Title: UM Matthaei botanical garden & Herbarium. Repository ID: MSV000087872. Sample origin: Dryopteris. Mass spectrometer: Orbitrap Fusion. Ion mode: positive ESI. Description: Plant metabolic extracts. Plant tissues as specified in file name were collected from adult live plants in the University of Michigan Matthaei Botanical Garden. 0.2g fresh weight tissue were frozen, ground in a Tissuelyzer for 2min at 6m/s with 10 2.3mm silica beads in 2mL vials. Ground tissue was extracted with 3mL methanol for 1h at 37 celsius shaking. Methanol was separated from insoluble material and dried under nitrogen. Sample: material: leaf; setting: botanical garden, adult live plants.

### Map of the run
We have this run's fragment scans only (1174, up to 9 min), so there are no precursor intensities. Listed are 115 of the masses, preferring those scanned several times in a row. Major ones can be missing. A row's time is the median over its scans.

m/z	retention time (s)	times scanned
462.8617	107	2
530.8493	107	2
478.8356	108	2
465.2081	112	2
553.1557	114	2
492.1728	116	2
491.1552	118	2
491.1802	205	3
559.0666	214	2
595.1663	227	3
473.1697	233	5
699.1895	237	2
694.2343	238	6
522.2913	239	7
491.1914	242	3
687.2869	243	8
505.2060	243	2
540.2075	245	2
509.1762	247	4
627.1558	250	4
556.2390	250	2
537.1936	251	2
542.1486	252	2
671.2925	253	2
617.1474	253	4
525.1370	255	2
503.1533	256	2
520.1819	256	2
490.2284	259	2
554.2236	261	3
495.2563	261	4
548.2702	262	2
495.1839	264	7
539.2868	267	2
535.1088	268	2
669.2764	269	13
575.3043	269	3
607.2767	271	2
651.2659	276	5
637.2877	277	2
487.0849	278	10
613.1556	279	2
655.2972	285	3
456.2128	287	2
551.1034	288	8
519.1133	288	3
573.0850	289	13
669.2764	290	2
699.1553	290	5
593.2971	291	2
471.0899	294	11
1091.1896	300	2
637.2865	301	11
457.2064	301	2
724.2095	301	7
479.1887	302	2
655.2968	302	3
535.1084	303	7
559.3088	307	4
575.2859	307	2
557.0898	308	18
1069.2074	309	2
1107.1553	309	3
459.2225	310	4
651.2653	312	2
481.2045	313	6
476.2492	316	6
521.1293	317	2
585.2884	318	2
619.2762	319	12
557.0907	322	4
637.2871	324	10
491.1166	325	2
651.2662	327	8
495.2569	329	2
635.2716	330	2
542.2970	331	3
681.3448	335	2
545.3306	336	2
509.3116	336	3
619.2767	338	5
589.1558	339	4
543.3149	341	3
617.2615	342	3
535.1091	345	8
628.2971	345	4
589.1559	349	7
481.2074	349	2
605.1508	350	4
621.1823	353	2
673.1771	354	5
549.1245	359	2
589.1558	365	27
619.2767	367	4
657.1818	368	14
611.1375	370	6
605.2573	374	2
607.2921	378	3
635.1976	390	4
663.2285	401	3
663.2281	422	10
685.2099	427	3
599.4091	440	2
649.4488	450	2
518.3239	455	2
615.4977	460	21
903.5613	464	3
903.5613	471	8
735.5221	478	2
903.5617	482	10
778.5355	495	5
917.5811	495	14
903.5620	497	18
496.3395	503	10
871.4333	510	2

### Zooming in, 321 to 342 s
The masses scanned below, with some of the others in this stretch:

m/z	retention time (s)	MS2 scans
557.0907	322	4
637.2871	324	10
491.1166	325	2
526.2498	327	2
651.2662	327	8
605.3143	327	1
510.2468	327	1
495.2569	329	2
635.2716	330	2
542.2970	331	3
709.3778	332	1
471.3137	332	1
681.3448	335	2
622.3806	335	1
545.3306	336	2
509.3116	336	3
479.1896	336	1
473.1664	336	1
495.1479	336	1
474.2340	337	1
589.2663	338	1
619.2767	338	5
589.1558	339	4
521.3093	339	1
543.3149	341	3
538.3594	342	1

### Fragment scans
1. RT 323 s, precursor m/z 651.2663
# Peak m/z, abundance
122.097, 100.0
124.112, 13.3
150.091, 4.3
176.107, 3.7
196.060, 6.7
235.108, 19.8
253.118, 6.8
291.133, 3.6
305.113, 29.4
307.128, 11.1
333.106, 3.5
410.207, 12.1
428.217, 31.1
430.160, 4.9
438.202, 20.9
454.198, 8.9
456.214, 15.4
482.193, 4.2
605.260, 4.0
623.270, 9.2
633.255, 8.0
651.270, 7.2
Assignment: By mass alone: 124.112 C8H14N+, 122.097 C8H12N+. Ranked ion formulas (unconfirmed): C33H39N4O10+, score 0.23.

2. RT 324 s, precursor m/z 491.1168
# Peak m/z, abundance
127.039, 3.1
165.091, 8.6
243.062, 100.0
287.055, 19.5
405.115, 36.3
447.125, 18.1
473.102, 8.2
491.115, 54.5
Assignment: Likely formula C21H24O12 ([M+Na]+, ion C21H24NaO12+).
Peak assignments:
491.115 = precursor
447.125 = C20H24NaO10+ loss of CO2
405.115 = C18H22NaO9+ loss of C3H2O3
287.055 = C15H11O6+
243.062 = C12H12NaO4+
165.091 = C10H13O2+

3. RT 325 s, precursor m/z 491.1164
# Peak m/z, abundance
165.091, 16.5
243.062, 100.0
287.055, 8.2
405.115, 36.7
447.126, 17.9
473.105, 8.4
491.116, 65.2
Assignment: Likely formula C21H24O12 ([M+Na]+, ion C21H24NaO12+).
Peak assignments:
491.116 = precursor
473.105 = C21H22NaO11+ loss of H2O
447.126 = C20H24NaO10+ loss of CO2
405.115 = C18H22NaO9+ loss of C3H2O3
287.055 = C15H11O6+
243.062 = C12H12NaO4+
165.091 = C10H13O2+

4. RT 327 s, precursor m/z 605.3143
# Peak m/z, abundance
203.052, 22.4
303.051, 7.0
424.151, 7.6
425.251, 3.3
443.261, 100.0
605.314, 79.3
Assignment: Precursor loses C6H10O5 to 443.261. Ranked ion formulas (unconfirmed): C33H49O8S+, score 0.53. The first would be C33H48O8S as [M+H]+. Under C33H49O8S+: assigned ions: 443.261 C27H39O3S+, 303.051 C15H11O7+, 203.052 C12H11OS+.

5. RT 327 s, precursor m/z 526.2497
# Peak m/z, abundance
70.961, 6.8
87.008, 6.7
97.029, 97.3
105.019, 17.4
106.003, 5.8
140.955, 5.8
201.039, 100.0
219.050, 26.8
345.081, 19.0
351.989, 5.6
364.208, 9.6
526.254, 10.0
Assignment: Likely formula C22H36O13 ([M+NH4]+, ion C22H40NO13+).
Peak assignments:
526.254 = precursor
219.050 = C8H11O7+
201.039 = C8H9O6+
105.019 = C3H5O4+
97.029 = C5H5O2+
87.008 = C3H3O3+

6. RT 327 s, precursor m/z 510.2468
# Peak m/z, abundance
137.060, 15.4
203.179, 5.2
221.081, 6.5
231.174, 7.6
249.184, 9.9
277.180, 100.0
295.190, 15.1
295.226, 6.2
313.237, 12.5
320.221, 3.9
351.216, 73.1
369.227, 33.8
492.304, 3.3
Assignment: Ranked ion formulas (unconfirmed): C29H36NO7+, score 0.54; C27H37NNaO7+, score 0.19. The first would be C29H35NO7 as [M+H]+. Under C29H36NO7+: peaks explained: 351.216 C20H31O5+, 295.190 C17H27O4+, 277.180 C17H25O3+, 249.184 C16H25O2+, 231.174 C16H23O+, 221.081 C12H13O4+, 203.179 C15H23+, 137.060 C8H9O2+.

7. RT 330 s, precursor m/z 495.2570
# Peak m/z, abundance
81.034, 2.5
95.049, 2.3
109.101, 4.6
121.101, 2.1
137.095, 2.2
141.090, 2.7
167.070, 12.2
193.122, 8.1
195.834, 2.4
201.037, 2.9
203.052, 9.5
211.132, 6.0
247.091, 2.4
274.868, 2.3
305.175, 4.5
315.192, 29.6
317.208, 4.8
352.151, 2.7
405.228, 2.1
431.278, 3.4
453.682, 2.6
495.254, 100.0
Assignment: Tentative composition C24H40NaO9+. A better scan would help confirm this.
Peak assignments:
495.254 = precursor
405.228 = C23H33O6+
317.208 = C18H30NaO3+
315.192 = C18H28NaO3+
305.175 = C18H25O4+
211.132 = C12H19O3+
203.052 = C6H12NaO6+
201.037 = C6H10NaO6+
193.122 = C12H17O2+
167.070 = C9H11O3+
137.095 = C9H13O+
121.101 = C9H13+
109.101 = C8H13+
95.049 = C6H7O+
81.034 = C5H5O+

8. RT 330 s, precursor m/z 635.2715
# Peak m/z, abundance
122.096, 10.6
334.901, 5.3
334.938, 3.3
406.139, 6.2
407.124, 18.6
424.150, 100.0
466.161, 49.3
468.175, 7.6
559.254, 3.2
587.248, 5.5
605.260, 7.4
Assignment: Tentative composition C33H39N4O9+. A better scan would help confirm this.
Peak assignments:
605.260 = C32H37N4O8+ loss of CH2O
587.248 = C32H35N4O7+ loss of CH4O2
468.175 = C24H26N3O7+
466.161 = C24H24N3O7+
424.150 = C22H22N3O6+
407.124 = C22H19N2O6+
406.139 = C22H20N3O5+
122.096 = C8H12N+

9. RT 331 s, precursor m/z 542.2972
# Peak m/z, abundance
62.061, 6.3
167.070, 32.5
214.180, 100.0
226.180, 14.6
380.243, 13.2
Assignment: Ranked ion formulas (unconfirmed): C27H44NO10+, score 0.58. Under C27H44NO10+: fragments: 380.243 C21H34NO5+, 226.180 C13H24NO2+, 214.180 C12H24NO2+, 167.070 C9H11O3+.

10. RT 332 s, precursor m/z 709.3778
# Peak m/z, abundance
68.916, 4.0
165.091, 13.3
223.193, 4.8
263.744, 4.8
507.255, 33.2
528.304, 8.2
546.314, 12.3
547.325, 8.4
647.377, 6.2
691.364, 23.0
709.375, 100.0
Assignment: C42H50FN4O5+ fits the precursor's mass; [M+H]+ of C42H49FN4O5. Structure not assigned.
Peak assignments:
709.375 = precursor
691.364 = C42H48FN4O4+ loss of H2O
647.377 = C41H48FN4O2+ loss of CH2O3
547.325 = C36H40FN4+
165.091 = C10H13O2+

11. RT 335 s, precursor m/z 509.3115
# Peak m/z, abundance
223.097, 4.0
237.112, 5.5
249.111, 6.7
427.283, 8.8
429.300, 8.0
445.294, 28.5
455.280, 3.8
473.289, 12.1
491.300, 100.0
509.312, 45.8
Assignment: Tentative composition C28H45O8+.
Peak assignments:
509.312 = precursor
491.300 = C28H43O7+ loss of H2O
473.289 = C28H41O6+ loss of 2 H2O
445.294 = C27H41O5+ loss of CH2O2 + H2O
429.300 = C27H41O4+ loss of CH4O4
427.283 = C27H39O4+
249.111 = C14H17O4+
237.112 = C13H17O4+

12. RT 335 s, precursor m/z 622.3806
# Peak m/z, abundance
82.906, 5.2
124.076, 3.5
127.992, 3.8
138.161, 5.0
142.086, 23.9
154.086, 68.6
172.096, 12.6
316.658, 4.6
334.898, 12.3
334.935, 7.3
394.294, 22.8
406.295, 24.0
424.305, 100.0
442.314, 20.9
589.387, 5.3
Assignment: Tentative composition C30H56NO12+. A better scan would help confirm this.
Peak assignments:
424.305 = C24H42NO5+
394.294 = C23H40NO4+
172.096 = C8H14NO3+
154.086 = C8H12NO2+
142.086 = C7H12NO2+

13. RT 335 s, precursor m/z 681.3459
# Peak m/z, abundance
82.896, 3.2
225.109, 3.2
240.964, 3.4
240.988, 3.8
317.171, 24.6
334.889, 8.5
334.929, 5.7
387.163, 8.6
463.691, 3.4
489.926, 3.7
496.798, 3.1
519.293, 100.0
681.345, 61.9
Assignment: Likely formula C33H54O13 ([M+Na]+, ion C33H54NaO13+).
Peak assignments:
681.345 = precursor
519.293 = C27H44NaO8+
387.163 = C16H28NaO9+
317.171 = C17H26NaO4+

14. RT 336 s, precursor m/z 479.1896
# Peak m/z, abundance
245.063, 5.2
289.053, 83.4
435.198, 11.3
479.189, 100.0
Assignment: Likely formula C22H32O10 ([M+Na]+, ion C22H32NaO10+).
Peak assignments:
479.189 = precursor
435.198 = C21H32NaO8+ loss of CO2
289.053 = C9H14NaO9+
245.063 = C8H14NaO7+
Chance of each structure for C22H32O10 [M+Na]+:
CC1=CC(=O)CC(C)(C)C1C=CC(C)OC1OC(COC(=O)CC(=O)O)C(O)C(O)C1O (in silico): 16%
CC(=O)C=CC1C(C)=CC(OC2OC(COC(=O)CC(=O)O)C(O)C(O)C2O)CC1(C)C (in silico): 3%
other: 81%

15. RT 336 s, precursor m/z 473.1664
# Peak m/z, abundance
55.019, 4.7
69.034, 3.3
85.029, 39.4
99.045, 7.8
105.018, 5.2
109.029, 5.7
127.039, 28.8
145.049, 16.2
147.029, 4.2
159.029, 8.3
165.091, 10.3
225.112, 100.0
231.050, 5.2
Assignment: Ion formula C21H29O12+; adduct and structure open.
Peak assignments:
231.050 = C9H11O7+
225.112 = C12H17O4+
165.091 = C10H13O2+
159.029 = C6H7O5+
147.029 = C5H7O5+
145.049 = C6H9O4+
127.039 = C6H7O3+
109.029 = C6H5O2+
105.018 = C3H5O4+
99.045 = C5H7O2+
85.029 = C4H5O2+
55.019 = C3H3O+

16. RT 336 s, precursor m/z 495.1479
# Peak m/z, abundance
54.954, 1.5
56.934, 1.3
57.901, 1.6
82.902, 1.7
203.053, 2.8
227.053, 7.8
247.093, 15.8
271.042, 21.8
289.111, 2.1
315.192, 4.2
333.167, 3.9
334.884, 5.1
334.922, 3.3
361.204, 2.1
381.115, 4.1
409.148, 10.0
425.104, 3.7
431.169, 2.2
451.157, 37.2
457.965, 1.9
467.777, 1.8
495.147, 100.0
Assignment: Likely formula C21H28O12 ([M+Na]+, ion C21H28NaO12+).
Peak assignments:
495.147 = precursor
451.157 = C20H28NaO10+ loss of CO2
425.104 = C17H22NaO11+ loss of C4H6O
409.148 = C18H26NaO9+ loss of C3H2O3
381.115 = C16H22NaO9+
333.167 = C17H26NaO5+
271.042 = C9H12NaO8+
247.093 = C12H16NaO4+
227.053 = C8H12NaO6+
203.053 = C6H12NaO6+

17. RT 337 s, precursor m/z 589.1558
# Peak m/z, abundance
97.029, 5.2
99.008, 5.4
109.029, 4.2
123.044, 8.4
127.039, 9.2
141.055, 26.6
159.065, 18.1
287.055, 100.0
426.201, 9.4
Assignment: Likely formula C28H28O14 ([M+H]+, ion C28H29O14+).
Peak assignments:
287.055 = C15H11O6+
159.065 = C7H11O4+
141.055 = C7H9O3+
127.039 = C6H7O3+
123.044 = C7H7O2+
109.029 = C6H5O2+
99.008 = C4H3O3+
97.029 = C5H5O2+

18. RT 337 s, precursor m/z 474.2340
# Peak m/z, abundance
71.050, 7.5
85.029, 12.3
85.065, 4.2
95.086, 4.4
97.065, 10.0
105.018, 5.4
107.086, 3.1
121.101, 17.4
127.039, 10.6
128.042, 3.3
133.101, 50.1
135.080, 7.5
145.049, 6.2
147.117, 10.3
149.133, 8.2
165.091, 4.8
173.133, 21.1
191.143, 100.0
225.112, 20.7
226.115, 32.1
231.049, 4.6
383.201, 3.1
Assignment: Elutes with scan 14, and the two masses fit one molecule, C22H32O10, as [M+Na]+ there and [M+NH4]+ here. So this ion is probably C22H36NO10+.
Peak assignments:
231.049 = C9H11O7+
225.112 = C12H17O4+
191.143 = C13H19O+
173.133 = C13H17+
165.091 = C10H13O2+
149.133 = C11H17+
147.117 = C11H15+
145.049 = C6H9O4+
135.080 = C9H11O+
133.101 = C10H13+
127.039 = C6H7O3+
121.101 = C9H13+
105.018 = C3H5O4+
97.065 = C6H9O+
95.086 = C7H11+
85.065 = C5H9O+
85.029 = C4H5O2+
71.050 = C4H7O+

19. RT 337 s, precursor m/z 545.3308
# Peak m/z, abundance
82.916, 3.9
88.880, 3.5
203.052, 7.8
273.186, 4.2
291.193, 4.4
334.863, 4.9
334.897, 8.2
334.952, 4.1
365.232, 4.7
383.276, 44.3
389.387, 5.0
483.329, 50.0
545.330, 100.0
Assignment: Ranked ion formulas (unconfirmed): C26H50NaO10+, score 0.22.

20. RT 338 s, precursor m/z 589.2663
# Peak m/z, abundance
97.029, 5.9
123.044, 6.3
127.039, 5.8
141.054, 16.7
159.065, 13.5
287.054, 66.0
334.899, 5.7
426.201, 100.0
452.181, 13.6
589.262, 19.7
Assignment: Tentative composition C32H37N4O7+. A better scan would help confirm this.
Peak assignments:
589.262 = precursor
452.181 = C24H26N3O6+
426.201 = C23H28N3O5+
287.054 = C15H11O6+
159.065 = C7H11O4+
141.054 = C7H9O3+
127.039 = C6H7O3+
123.044 = C7H7O2+
97.029 = C5H5O2+
Chance of each structure for C32H36N4O7 [M+H]+:
CCOC(=O)C1=C(C)NC(C)=C(C(=O)OCCN2CCN(C(=O)C=Cc3ccccc3)CC2)C1c1cccc([N+](=O)[O-])c1: 8%
CCOC(=O)C1=C(C)NC(C)=C(C(=O)OCCCCCCOc2cc(-c3ccccc3)[nH]n2)C1c1ccccc1[N+](=O)[O-]: 5%
CCOC(=O)C1=C(C)NC(C)=C(C(=O)OCCCCCCOc2cc(-c3ccccc3)[nH]n2)C1c1cccc([N+](=O)[O-])c1: 4%
other: 83%

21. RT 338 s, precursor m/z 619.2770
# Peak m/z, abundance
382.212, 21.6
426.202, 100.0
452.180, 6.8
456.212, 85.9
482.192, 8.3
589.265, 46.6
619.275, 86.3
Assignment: Likely formula C33H38N4O8 ([M+H]+, ion C33H39N4O8+). A better scan would help confirm this.
Peak assignments:
619.275 = precursor
589.265 = C32H37N4O7+ loss of CH2O
482.192 = C25H28N3O7+
456.212 = C24H30N3O6+
452.180 = C24H26N3O6+
426.202 = C23H28N3O5+
382.212 = C22H28N3O3+

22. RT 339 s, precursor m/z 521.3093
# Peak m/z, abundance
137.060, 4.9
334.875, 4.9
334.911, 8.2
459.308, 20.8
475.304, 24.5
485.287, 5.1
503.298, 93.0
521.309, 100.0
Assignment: Tentative composition C27H46NaO8+.
Peak assignments:
521.309 = precursor
503.298 = C27H44NaO7+ loss of H2O
475.304 = C26H44NaO6+ loss of CH2O2
459.308 = C26H44NaO5+ loss of CH2O3
137.060 = C8H9O2+

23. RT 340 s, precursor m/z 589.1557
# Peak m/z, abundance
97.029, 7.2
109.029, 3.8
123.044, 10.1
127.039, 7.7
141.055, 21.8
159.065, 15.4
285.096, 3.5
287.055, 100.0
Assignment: Tentative composition C28H29O14+.
Peak assignments:
287.055 = C15H11O6+
159.065 = C7H11O4+
141.055 = C7H9O3+
127.039 = C6H7O3+
123.044 = C7H7O2+
97.029 = C5H5O2+

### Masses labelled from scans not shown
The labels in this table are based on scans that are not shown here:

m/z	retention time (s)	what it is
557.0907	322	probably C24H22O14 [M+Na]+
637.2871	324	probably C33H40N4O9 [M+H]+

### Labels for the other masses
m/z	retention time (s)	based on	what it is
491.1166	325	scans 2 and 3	probably C21H24O12 [M+Na]+
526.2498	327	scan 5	probably C22H36O13 [M+NH4]+
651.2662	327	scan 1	unknown
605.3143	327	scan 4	unknown
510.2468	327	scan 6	unknown
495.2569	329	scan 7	tentatively C24H40NaO9+
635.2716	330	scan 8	tentatively C33H39N4O9+
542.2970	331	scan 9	unknown
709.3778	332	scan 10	probably C42H49FN4O5 [M+H]+
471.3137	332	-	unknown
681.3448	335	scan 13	probably C33H54O13 [M+Na]+
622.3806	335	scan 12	tentatively C30H56NO12+
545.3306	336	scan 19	unknown
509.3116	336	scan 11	tentatively C28H45O8+
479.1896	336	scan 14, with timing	probably [M+Na]+ of the molecule that gives 474.2340 (C22H32O10)
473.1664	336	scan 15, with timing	probably [M+H]+ of the molecule that gives 495.1479 (C21H28O12)
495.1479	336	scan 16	probably C21H28O12 [M+Na]+
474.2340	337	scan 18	probably C22H32O10 [M+NH4]+
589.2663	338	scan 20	tentatively C32H37N4O7+
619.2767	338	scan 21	probably C33H38N4O8 [M+H]+
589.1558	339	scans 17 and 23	probably C28H28O14 [M+H]+
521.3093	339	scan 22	tentatively C27H46NaO8+
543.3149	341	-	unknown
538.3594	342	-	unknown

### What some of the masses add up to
- At 336 s, 2 masses probably come from one molecule, C21H28O12: 495.1479 [M+Na]+ and 473.1664 [M+H]+.
- At 337 s, 2 masses probably come from one molecule, C22H32O10: 474.2340 [M+NH4]+ and 479.1896 [M+Na]+.